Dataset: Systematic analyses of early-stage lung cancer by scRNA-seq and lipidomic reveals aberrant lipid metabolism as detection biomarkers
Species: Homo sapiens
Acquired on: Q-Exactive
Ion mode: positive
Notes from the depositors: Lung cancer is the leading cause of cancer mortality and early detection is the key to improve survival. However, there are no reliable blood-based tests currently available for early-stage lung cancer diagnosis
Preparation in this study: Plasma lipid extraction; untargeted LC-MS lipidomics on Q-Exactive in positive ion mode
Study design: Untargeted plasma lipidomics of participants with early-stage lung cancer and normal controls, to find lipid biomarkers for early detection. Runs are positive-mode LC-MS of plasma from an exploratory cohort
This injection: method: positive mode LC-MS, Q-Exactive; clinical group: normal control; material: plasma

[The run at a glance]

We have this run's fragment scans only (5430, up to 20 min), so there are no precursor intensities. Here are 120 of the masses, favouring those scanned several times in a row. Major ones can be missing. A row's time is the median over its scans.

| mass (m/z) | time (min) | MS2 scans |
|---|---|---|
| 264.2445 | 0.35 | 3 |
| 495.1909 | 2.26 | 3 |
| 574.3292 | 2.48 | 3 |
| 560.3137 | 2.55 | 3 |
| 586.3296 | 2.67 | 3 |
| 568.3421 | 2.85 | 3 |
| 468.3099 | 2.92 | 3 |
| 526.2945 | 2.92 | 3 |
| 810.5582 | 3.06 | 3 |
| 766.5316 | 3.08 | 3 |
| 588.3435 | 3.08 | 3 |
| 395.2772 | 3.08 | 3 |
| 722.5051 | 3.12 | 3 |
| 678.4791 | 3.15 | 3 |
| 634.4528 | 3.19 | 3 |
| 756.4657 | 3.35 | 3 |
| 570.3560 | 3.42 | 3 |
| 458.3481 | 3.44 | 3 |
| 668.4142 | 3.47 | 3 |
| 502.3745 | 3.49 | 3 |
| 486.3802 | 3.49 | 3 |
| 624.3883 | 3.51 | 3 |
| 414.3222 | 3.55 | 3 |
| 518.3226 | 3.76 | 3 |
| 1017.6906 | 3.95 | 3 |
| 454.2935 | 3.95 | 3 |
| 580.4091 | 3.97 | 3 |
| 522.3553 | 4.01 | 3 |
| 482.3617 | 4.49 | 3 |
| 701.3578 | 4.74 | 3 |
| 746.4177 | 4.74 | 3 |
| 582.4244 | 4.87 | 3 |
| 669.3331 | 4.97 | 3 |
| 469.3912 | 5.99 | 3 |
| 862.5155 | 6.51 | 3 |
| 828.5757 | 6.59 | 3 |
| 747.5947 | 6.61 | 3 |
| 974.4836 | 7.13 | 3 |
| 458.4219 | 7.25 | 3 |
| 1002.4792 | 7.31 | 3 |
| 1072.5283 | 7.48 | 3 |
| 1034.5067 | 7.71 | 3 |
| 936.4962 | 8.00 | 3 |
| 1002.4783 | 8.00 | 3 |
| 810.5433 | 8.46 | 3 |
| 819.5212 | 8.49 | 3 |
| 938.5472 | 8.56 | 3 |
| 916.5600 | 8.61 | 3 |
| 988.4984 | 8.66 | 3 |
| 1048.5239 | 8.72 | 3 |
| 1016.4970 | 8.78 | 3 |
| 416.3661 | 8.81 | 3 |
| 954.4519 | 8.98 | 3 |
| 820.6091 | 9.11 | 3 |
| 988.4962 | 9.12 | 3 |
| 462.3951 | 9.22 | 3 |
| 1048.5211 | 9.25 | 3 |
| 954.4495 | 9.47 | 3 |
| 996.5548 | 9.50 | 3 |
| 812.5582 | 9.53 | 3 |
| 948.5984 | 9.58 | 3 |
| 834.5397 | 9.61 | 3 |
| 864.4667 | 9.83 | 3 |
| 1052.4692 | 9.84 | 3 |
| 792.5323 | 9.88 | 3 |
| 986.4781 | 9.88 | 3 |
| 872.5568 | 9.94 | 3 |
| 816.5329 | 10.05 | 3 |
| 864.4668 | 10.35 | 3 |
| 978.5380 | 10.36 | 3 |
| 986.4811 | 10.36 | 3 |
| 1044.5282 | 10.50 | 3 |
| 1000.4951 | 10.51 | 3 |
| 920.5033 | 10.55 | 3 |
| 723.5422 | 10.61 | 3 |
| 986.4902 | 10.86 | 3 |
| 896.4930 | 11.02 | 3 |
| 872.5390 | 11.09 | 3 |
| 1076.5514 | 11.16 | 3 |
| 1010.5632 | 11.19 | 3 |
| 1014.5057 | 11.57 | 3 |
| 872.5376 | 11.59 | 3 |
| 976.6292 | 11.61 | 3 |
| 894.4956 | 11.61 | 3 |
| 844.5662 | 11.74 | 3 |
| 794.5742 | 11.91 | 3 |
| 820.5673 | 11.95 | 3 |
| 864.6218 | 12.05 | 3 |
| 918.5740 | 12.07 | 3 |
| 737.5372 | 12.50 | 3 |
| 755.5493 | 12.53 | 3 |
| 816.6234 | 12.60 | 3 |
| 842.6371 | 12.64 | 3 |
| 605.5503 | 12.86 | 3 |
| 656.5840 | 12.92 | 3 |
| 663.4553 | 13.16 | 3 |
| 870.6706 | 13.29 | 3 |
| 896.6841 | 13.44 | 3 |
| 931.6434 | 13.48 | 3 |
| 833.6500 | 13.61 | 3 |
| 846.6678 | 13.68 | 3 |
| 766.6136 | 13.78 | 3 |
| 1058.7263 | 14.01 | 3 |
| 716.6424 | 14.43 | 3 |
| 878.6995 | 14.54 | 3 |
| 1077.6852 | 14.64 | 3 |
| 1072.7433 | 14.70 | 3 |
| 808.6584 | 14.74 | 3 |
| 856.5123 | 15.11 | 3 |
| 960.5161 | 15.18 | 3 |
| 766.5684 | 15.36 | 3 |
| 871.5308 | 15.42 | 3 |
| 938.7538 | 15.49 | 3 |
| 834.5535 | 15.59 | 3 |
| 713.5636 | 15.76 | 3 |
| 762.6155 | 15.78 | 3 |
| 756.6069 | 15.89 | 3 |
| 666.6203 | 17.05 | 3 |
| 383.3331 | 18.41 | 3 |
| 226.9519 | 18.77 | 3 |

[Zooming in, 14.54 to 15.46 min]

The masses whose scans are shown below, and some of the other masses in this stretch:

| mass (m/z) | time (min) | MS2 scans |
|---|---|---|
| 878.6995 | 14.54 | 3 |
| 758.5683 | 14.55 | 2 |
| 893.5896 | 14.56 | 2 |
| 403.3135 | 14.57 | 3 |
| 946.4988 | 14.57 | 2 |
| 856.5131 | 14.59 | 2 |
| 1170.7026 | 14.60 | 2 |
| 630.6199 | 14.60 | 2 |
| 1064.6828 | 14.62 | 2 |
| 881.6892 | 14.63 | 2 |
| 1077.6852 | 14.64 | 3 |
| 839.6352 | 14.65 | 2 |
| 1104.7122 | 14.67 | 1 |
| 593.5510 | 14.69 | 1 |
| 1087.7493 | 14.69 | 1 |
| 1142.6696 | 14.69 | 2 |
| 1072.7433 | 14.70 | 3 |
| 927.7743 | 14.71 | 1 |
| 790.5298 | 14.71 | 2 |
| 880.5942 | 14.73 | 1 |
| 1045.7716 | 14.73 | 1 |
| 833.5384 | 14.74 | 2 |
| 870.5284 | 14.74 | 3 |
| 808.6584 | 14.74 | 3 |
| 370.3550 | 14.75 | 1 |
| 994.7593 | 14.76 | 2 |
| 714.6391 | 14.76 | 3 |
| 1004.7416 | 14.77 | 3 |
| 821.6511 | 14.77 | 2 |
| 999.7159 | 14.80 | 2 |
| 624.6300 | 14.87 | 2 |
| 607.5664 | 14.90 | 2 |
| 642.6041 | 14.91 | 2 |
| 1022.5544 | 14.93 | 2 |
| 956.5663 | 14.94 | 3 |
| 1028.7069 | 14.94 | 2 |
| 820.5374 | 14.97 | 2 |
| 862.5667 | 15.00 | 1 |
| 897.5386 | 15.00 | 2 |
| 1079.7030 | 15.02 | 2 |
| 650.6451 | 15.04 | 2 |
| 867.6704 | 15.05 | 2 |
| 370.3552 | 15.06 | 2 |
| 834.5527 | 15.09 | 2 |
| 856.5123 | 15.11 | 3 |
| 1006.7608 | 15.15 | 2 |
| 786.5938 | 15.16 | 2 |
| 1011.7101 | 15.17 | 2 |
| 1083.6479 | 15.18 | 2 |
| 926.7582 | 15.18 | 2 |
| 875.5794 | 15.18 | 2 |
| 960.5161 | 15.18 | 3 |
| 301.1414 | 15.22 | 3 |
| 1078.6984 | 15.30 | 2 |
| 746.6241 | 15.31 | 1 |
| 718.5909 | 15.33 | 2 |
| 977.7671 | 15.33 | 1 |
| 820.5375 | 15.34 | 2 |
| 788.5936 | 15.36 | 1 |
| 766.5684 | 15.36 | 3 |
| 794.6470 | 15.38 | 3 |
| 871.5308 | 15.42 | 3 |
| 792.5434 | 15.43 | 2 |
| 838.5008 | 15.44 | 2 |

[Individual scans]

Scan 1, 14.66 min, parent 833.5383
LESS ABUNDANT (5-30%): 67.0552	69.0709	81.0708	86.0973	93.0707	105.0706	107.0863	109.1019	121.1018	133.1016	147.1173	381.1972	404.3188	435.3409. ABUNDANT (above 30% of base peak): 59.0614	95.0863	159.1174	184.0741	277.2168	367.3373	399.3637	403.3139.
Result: Low-mass fragments fit 121.1018 C9H13+, 109.1019 C8H13+, 107.0863 C8H11+, 105.0706 C8H9+, 95.0863 C7H11+, 93.0707 C7H9+, 86.0973 C5H12N+, 81.0708 C6H9+, 69.0709 C5H9+, 67.0552 C5H7+, 59.0614 C2H7N2+.

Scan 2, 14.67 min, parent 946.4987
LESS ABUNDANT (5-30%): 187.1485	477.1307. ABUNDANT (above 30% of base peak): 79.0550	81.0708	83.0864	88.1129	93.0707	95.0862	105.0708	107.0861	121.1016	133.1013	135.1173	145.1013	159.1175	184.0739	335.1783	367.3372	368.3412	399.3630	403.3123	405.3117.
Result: Low-mass fragments fit 107.0861 C8H11+, 105.0708 C8H9+, 95.0862 C7H11+, 93.0707 C7H9+, 88.1129 C5H14N+, 83.0864 C6H11+, 81.0708 C6H9+, 79.0550 C6H7+.

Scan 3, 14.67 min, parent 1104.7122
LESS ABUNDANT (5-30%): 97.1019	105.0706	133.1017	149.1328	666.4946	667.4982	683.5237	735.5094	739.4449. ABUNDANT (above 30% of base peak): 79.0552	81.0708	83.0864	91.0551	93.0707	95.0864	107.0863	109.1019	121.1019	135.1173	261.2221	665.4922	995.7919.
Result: Low-mass fragments fit 133.1017 C10H13+, 121.1019 C9H13+, 109.1019 C8H13+, 107.0863 C8H11+, 105.0706 C8H9+, 97.1019 C7H13+, 95.0864 C7H11+, 93.0707 C7H9+, 91.0551 C7H7+, 83.0864 C6H11+, 81.0708 C6H9+, 79.0552 C6H7+. Possible markers: 91.0551 (benzyl or tropylium).

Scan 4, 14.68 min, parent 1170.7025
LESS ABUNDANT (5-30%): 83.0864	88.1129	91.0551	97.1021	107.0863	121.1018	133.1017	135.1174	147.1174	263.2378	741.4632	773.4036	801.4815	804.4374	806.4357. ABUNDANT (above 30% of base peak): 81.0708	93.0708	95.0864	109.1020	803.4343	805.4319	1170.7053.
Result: Low-mass fragments fit 121.1018 C9H13+, 109.1020 C8H13+, 107.0863 C8H11+, 97.1021 C7H13+, 95.0864 C7H11+, 93.0708 C7H9+, 91.0551 C7H7+, 88.1129 C5H14N+, 83.0864 C6H11+, 81.0708 C6H9+. Possible markers: 91.0551 (benzyl or tropylium).

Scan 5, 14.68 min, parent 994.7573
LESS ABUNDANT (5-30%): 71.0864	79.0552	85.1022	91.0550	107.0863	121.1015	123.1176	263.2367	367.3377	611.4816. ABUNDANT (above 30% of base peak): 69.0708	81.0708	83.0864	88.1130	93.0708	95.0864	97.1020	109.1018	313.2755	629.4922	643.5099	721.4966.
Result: Low-mass fragments fit 123.1176 C9H15+, 109.1018 C8H13+, 107.0863 C8H11+, 97.1020 C7H13+, 95.0864 C7H11+, 93.0708 C7H9+, 91.0550 C7H7+, 88.1130 C5H14N+, 85.1022 C6H13+, 83.0864 C6H11+, 81.0708 C6H9+, 79.0552 C6H7+, 71.0864 C5H11+, 69.0708 C5H9+. Possible markers: 91.0550 (benzyl or tropylium).

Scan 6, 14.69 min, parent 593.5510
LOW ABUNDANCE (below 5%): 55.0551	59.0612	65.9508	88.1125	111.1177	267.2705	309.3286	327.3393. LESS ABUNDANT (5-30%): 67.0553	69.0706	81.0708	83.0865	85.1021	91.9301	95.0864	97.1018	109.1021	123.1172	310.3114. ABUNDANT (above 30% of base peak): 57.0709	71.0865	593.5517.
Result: Ion formula probably C38H73O4+. Confidence 0.82. Likely class: Glycerolipids.
Annotated peaks:
- 55.0551 C4H7+
- 57.0709 C4H9+
- 67.0553 C5H7+
- 69.0706 C5H9+
- 71.0865 C5H11+
- 81.0708 C6H9+
- 83.0865 C6H11+
- 85.1021 C6H13+
- 95.0864 C7H11+
- 97.1018 C7H13+
- 109.1021 C8H13+
- 111.1177 C8H15+
- 123.1172 C9H15+
- 267.2705 C18H35O+
- 593.5517 C38H73O4+ (precursor)

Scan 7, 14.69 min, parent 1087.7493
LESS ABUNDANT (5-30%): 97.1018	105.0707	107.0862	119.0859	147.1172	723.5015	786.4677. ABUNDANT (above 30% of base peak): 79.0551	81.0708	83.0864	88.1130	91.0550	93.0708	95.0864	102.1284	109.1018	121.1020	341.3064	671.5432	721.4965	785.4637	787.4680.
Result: Low-mass fragments fit 121.1020 C9H13+, 109.1018 C8H13+, 107.0862 C8H11+, 105.0707 C8H9+, 102.1284 C6H16N+, 97.1018 C7H13+, 95.0864 C7H11+, 93.0708 C7H9+, 91.0550 C7H7+, 88.1130 C5H14N+, 83.0864 C6H11+, 81.0708 C6H9+, 79.0551 C6H7+. Possible markers: 91.0550 (benzyl or tropylium).

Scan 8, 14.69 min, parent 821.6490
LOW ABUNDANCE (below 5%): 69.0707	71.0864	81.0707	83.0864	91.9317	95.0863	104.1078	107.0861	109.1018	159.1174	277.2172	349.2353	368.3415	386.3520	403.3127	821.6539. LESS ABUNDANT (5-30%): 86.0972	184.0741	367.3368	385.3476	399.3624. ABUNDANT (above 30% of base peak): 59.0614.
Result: Low-mass fragments fit 86.0972 C5H12N+, 59.0614 C2H7N2+.

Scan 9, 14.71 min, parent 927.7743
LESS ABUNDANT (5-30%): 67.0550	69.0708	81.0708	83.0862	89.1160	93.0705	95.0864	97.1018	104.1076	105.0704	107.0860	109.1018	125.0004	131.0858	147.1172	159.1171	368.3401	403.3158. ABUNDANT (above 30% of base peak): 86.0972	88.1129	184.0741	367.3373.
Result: Low-mass fragments fit 109.1018 C8H13+, 107.0860 C8H11+, 105.0704 C8H9+, 104.1076 C5H14NO+, 97.1018 C7H13+, 95.0864 C7H11+, 93.0705 C7H9+, 88.1129 C5H14N+, 86.0972 C5H12N+, 83.0862 C6H11+, 81.0708 C6H9+, 69.0708 C5H9+, 67.0550 C5H7+.

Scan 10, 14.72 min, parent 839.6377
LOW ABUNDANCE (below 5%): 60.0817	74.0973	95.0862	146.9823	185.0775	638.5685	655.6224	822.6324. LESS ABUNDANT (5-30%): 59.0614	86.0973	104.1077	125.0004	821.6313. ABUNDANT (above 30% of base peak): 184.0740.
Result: Precursor loses H2O to 821.6313. Low-mass fragments fit 104.1077 C5H14NO+, 86.0973 C5H12N+, 59.0614 C2H7N2+.

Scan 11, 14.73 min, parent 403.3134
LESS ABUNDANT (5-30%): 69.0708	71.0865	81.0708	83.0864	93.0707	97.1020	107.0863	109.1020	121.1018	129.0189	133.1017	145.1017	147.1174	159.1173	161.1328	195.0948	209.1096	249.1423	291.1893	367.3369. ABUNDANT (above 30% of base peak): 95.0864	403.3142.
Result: Candidate ion formulas, none certain: C28H39N2+ 0.08. Precursor loses HCl to 367.3369. Low-mass fragments fit 121.1018 C9H13+, 109.1020 C8H13+, 107.0863 C8H11+, 97.1020 C7H13+, 95.0864 C7H11+, 93.0707 C7H9+, 83.0864 C6H11+, 81.0708 C6H9+, 71.0865 C5H11+, 69.0708 C5H9+.

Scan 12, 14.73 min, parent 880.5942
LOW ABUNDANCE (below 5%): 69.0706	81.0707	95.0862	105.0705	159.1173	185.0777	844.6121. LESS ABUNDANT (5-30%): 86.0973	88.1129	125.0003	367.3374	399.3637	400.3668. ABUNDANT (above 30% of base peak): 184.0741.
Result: Ion formula probably C52H83NO8P+. A better scan would help confirm this. Confidence 0.68.
Annotated peaks:
- 86.0973 C5H12N+
- 88.1129 C5H14N+
- 125.0003 C2H6O4P+
- 367.3374 C27H43+
- 399.3637 C28H47O+

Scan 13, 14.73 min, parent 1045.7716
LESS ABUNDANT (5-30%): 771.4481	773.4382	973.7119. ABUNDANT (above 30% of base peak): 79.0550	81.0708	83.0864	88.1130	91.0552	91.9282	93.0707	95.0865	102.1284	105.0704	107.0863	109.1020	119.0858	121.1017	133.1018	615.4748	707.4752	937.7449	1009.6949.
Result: Low-mass fragments fit 133.1018 C10H13+, 121.1017 C9H13+, 109.1020 C8H13+, 107.0863 C8H11+, 105.0704 C8H9+, 102.1284 C6H16N+, 95.0865 C7H11+, 93.0707 C7H9+, 91.0552 C7H7+, 88.1130 C5H14N+, 83.0864 C6H11+, 81.0708 C6H9+, 79.0550 C6H7+. Possible markers: 91.0552 (benzyl or tropylium).

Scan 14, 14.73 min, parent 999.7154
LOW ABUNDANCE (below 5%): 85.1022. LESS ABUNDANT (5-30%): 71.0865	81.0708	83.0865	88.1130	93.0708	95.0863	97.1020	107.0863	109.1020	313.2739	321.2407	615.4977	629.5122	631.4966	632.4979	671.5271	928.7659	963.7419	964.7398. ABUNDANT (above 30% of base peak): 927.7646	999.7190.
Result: Precursor loses HCl to 963.7419. Low-mass fragments fit 109.1020 C8H13+, 107.0863 C8H11+, 97.1020 C7H13+, 95.0863 C7H11+, 93.0708 C7H9+, 88.1130 C5H14N+, 85.1022 C6H13+, 83.0865 C6H11+, 81.0708 C6H9+, 71.0865 C5H11+.

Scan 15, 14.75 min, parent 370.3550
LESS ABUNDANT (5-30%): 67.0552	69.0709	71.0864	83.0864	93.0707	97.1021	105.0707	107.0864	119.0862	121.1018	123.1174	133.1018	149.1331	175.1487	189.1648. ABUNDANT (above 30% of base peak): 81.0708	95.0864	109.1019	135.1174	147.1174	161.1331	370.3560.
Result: Composition C27H45+; not identified further. Confidence 0.97. Likely class: Steroids and steroid derivatives. What was isolated is the M+1 isotope of that ion.

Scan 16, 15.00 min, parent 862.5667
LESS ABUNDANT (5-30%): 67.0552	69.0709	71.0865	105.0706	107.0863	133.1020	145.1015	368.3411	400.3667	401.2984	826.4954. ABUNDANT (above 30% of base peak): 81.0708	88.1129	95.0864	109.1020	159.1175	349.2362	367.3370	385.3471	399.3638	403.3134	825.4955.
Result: Low-mass fragments fit 133.1020 C10H13+, 109.1020 C8H13+, 107.0863 C8H11+, 105.0706 C8H9+, 95.0864 C7H11+, 88.1129 C5H14N+, 81.0708 C6H9+, 71.0865 C5H11+, 69.0709 C5H9+, 67.0552 C5H7+.

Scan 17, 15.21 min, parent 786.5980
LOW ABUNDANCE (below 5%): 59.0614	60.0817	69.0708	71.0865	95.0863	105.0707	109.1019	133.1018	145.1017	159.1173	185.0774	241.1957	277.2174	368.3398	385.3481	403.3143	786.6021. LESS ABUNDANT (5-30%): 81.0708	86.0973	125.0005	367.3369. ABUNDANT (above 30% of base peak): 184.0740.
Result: phosphatidylcholine; PC 36:2; C44H84NO8P; [M+H]+.
Annotated peaks:
- 81.0708 C6H9+
- 86.0973 C5H12N+
- 95.0863 C7H11+
- 125.0005 C2H6O4P+
- 159.1173 C12H15+
- 367.3369 C27H43+
- 385.3481 C27H45O+
- 786.6021 C44H85NO8P+ (precursor)

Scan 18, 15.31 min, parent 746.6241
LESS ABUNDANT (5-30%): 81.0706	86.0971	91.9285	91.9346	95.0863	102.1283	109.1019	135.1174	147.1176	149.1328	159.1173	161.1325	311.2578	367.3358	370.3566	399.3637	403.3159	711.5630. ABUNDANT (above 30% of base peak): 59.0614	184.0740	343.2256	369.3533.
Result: Low-mass fragments fit 147.1176 C11H15+, 109.1019 C8H13+, 102.1283 C6H16N+, 95.0863 C7H11+, 86.0971 C5H12N+, 81.0706 C6H9+, 59.0614 C2H7N2+.

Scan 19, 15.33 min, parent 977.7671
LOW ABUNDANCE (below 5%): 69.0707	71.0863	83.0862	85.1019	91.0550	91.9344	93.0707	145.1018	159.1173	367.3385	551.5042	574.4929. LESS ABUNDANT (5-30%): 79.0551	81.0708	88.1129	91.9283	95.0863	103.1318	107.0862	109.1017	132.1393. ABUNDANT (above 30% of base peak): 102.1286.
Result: Low-mass fragments fit 132.1393 C7H18NO+, 109.1017 C8H13+, 107.0862 C8H11+, 102.1286 C6H16N+, 95.0863 C7H11+, 88.1129 C5H14N+, 81.0708 C6H9+, 79.0551 C6H7+.

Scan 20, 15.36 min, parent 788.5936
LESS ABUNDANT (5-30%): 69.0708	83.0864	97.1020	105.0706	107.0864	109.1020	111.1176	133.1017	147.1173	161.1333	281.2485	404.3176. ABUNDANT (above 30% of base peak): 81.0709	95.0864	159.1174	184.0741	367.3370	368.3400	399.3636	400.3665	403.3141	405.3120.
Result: Low-mass fragments fit 161.1333 C12H17+, 111.1176 C8H15+, 109.1020 C8H13+, 107.0864 C8H11+, 105.0706 C8H9+, 97.1020 C7H13+, 95.0864 C7H11+, 83.0864 C6H11+, 81.0709 C6H9+, 69.0708 C5H9+.

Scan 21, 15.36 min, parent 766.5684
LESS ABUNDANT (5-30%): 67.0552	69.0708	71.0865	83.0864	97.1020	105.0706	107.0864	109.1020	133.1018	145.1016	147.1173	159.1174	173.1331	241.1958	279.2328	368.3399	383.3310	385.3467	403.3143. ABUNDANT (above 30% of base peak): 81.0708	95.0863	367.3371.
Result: Low-mass fragments fit 133.1018 C10H13+, 109.1020 C8H13+, 107.0864 C8H11+, 105.0706 C8H9+, 97.1020 C7H13+, 95.0863 C7H11+, 83.0864 C6H11+, 81.0708 C6H9+, 71.0865 C5H11+, 69.0708 C5H9+, 67.0552 C5H7+.

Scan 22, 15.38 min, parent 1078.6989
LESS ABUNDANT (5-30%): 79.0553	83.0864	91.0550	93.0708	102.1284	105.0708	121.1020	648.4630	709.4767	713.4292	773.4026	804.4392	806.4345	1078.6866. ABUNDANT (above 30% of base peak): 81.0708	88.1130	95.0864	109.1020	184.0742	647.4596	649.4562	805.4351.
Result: Low-mass fragments fit 121.1020 C9H13+, 109.1020 C8H13+, 105.0708 C8H9+, 102.1284 C6H16N+, 95.0864 C7H11+, 93.0708 C7H9+, 91.0550 C7H7+, 88.1130 C5H14N+, 83.0864 C6H11+, 81.0708 C6H9+, 79.0553 C6H7+. Possible markers: 91.0550 (benzyl or tropylium).

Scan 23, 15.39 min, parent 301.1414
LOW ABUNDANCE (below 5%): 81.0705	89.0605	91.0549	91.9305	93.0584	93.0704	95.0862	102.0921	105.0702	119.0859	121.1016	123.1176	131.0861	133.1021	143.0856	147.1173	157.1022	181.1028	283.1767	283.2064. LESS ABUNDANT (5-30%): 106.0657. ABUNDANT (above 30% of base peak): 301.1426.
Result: Ion formula probably C16H22NaO4+. A better scan would help confirm this. Confidence 0.74.
Annotated peaks:
- 81.0705 C6H9+
- 91.0549 C7H7+
- 93.0704 C7H9+
- 95.0862 C7H11+
- 105.0702 C8H9+
- 119.0859 C9H11+
- 121.1016 C9H13+
- 123.1176 C9H15+
- 131.0861 C10H11+
- 133.1021 C10H13+
- 143.0856 C11H11+
- 147.1173 C11H15+
- 157.1022 C12H13+
- 181.1028 C14H13+
- 301.1426 C16H22NaO4+ (precursor)

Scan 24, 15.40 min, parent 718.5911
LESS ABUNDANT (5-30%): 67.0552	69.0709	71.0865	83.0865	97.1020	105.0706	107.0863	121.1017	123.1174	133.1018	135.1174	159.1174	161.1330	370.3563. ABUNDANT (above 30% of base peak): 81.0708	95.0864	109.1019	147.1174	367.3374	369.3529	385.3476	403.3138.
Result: Ion formula probably C45H81ClNO3+. Confidence 0.53.
Annotated peaks:
- 67.0552 C5H7+
- 69.0709 C5H9+
- 71.0865 C5H11+
- 81.0708 C6H9+
- 83.0865 C6H11+
- 95.0864 C7H11+
- 97.1020 C7H13+
- 105.0706 C8H9+
- 107.0863 C8H11+
- 109.1019 C8H13+
- 121.1017 C9H13+
- 123.1174 C9H15+
- 133.1018 C10H13+
- 135.1174 C10H15+
- 147.1174 C11H15+
- 159.1174 C12H15+
- 161.1330 C12H17+
- 367.3374 C27H43+
- 369.3529 C27H45+
- 385.3476 C27H45O+
- 403.3138 C27H44Cl+

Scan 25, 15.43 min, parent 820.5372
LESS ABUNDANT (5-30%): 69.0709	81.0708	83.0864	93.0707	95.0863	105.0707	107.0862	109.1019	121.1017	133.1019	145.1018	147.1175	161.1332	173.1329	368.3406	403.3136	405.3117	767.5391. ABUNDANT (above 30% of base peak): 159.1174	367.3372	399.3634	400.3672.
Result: Low-mass fragments fit 147.1175 C11H15+, 133.1019 C10H13+, 121.1017 C9H13+, 109.1019 C8H13+, 107.0862 C8H11+, 105.0707 C8H9+, 95.0863 C7H11+, 93.0707 C7H9+, 83.0864 C6H11+, 81.0708 C6H9+, 69.0709 C5H9+.

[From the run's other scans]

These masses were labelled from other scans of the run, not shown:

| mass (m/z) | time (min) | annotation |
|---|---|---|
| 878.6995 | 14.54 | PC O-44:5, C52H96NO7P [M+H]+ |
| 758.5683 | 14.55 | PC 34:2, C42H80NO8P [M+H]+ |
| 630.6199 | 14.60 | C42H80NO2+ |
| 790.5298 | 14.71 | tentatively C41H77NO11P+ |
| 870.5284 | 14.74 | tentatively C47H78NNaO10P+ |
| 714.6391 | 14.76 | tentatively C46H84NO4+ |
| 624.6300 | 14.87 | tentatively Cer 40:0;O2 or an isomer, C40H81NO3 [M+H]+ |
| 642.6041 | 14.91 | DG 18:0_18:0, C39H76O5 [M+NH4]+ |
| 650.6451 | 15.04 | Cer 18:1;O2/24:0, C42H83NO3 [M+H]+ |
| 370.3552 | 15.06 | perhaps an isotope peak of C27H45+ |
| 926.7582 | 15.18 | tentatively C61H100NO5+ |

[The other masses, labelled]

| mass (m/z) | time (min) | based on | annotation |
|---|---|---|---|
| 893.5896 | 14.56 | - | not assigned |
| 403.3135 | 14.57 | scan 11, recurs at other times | not assigned (perhaps background, or a peak's tail) |
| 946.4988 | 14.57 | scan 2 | not assigned |
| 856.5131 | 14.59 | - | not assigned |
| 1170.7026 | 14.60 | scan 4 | not assigned |
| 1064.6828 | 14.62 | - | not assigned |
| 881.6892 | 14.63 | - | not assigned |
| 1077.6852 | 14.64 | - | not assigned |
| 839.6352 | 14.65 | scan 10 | not assigned |
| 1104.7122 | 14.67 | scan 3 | not assigned |
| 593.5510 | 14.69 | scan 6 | tentatively C38H73O4+ |
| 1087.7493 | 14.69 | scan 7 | not assigned |
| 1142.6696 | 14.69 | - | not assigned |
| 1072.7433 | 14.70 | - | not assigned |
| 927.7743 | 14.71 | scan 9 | not assigned |
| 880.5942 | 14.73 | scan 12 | tentatively C52H83NO8P+ |
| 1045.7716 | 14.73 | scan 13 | not assigned |
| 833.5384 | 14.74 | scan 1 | not assigned |
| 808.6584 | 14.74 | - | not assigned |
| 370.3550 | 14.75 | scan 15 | perhaps an isotope peak of C27H45+ |
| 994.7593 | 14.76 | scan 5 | not assigned |
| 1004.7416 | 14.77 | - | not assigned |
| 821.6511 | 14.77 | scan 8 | not assigned |
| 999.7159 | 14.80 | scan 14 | not assigned |
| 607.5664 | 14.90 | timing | probably [M+H-H2O]+ of the molecule that gives 642.6041 (DG 18:0_18:0) |
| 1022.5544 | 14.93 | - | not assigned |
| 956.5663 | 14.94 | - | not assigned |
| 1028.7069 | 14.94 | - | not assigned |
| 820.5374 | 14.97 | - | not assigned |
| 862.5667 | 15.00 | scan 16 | not assigned |
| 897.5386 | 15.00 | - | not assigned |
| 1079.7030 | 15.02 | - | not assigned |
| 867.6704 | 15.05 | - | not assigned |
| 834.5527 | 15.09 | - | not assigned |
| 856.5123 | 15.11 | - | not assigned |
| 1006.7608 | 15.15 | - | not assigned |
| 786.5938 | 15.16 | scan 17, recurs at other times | PC 36:2, C44H84NO8P [M+H]+ (perhaps background, or a peak's tail) |
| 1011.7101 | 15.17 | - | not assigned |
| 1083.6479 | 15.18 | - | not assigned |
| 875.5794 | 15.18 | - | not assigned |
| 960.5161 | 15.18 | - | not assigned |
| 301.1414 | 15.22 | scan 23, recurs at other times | tentatively C16H22NaO4+ (perhaps background, or a peak's tail) |
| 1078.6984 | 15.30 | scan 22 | not assigned |
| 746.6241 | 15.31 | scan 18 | not assigned |
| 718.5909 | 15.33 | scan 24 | tentatively C45H81ClNO3+ |
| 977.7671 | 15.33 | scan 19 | not assigned |
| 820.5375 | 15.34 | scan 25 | not assigned |
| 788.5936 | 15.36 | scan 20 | not assigned |
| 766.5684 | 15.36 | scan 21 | not assigned |
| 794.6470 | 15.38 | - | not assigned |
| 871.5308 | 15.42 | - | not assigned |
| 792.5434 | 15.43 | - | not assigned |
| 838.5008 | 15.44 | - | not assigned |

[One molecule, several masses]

- At 14.91 min, 2 masses probably come from one molecule, DG 18:0_18:0 (C39H76O5): 642.6041 [M+NH4]+ and 607.5664 [M+H-H2O]+.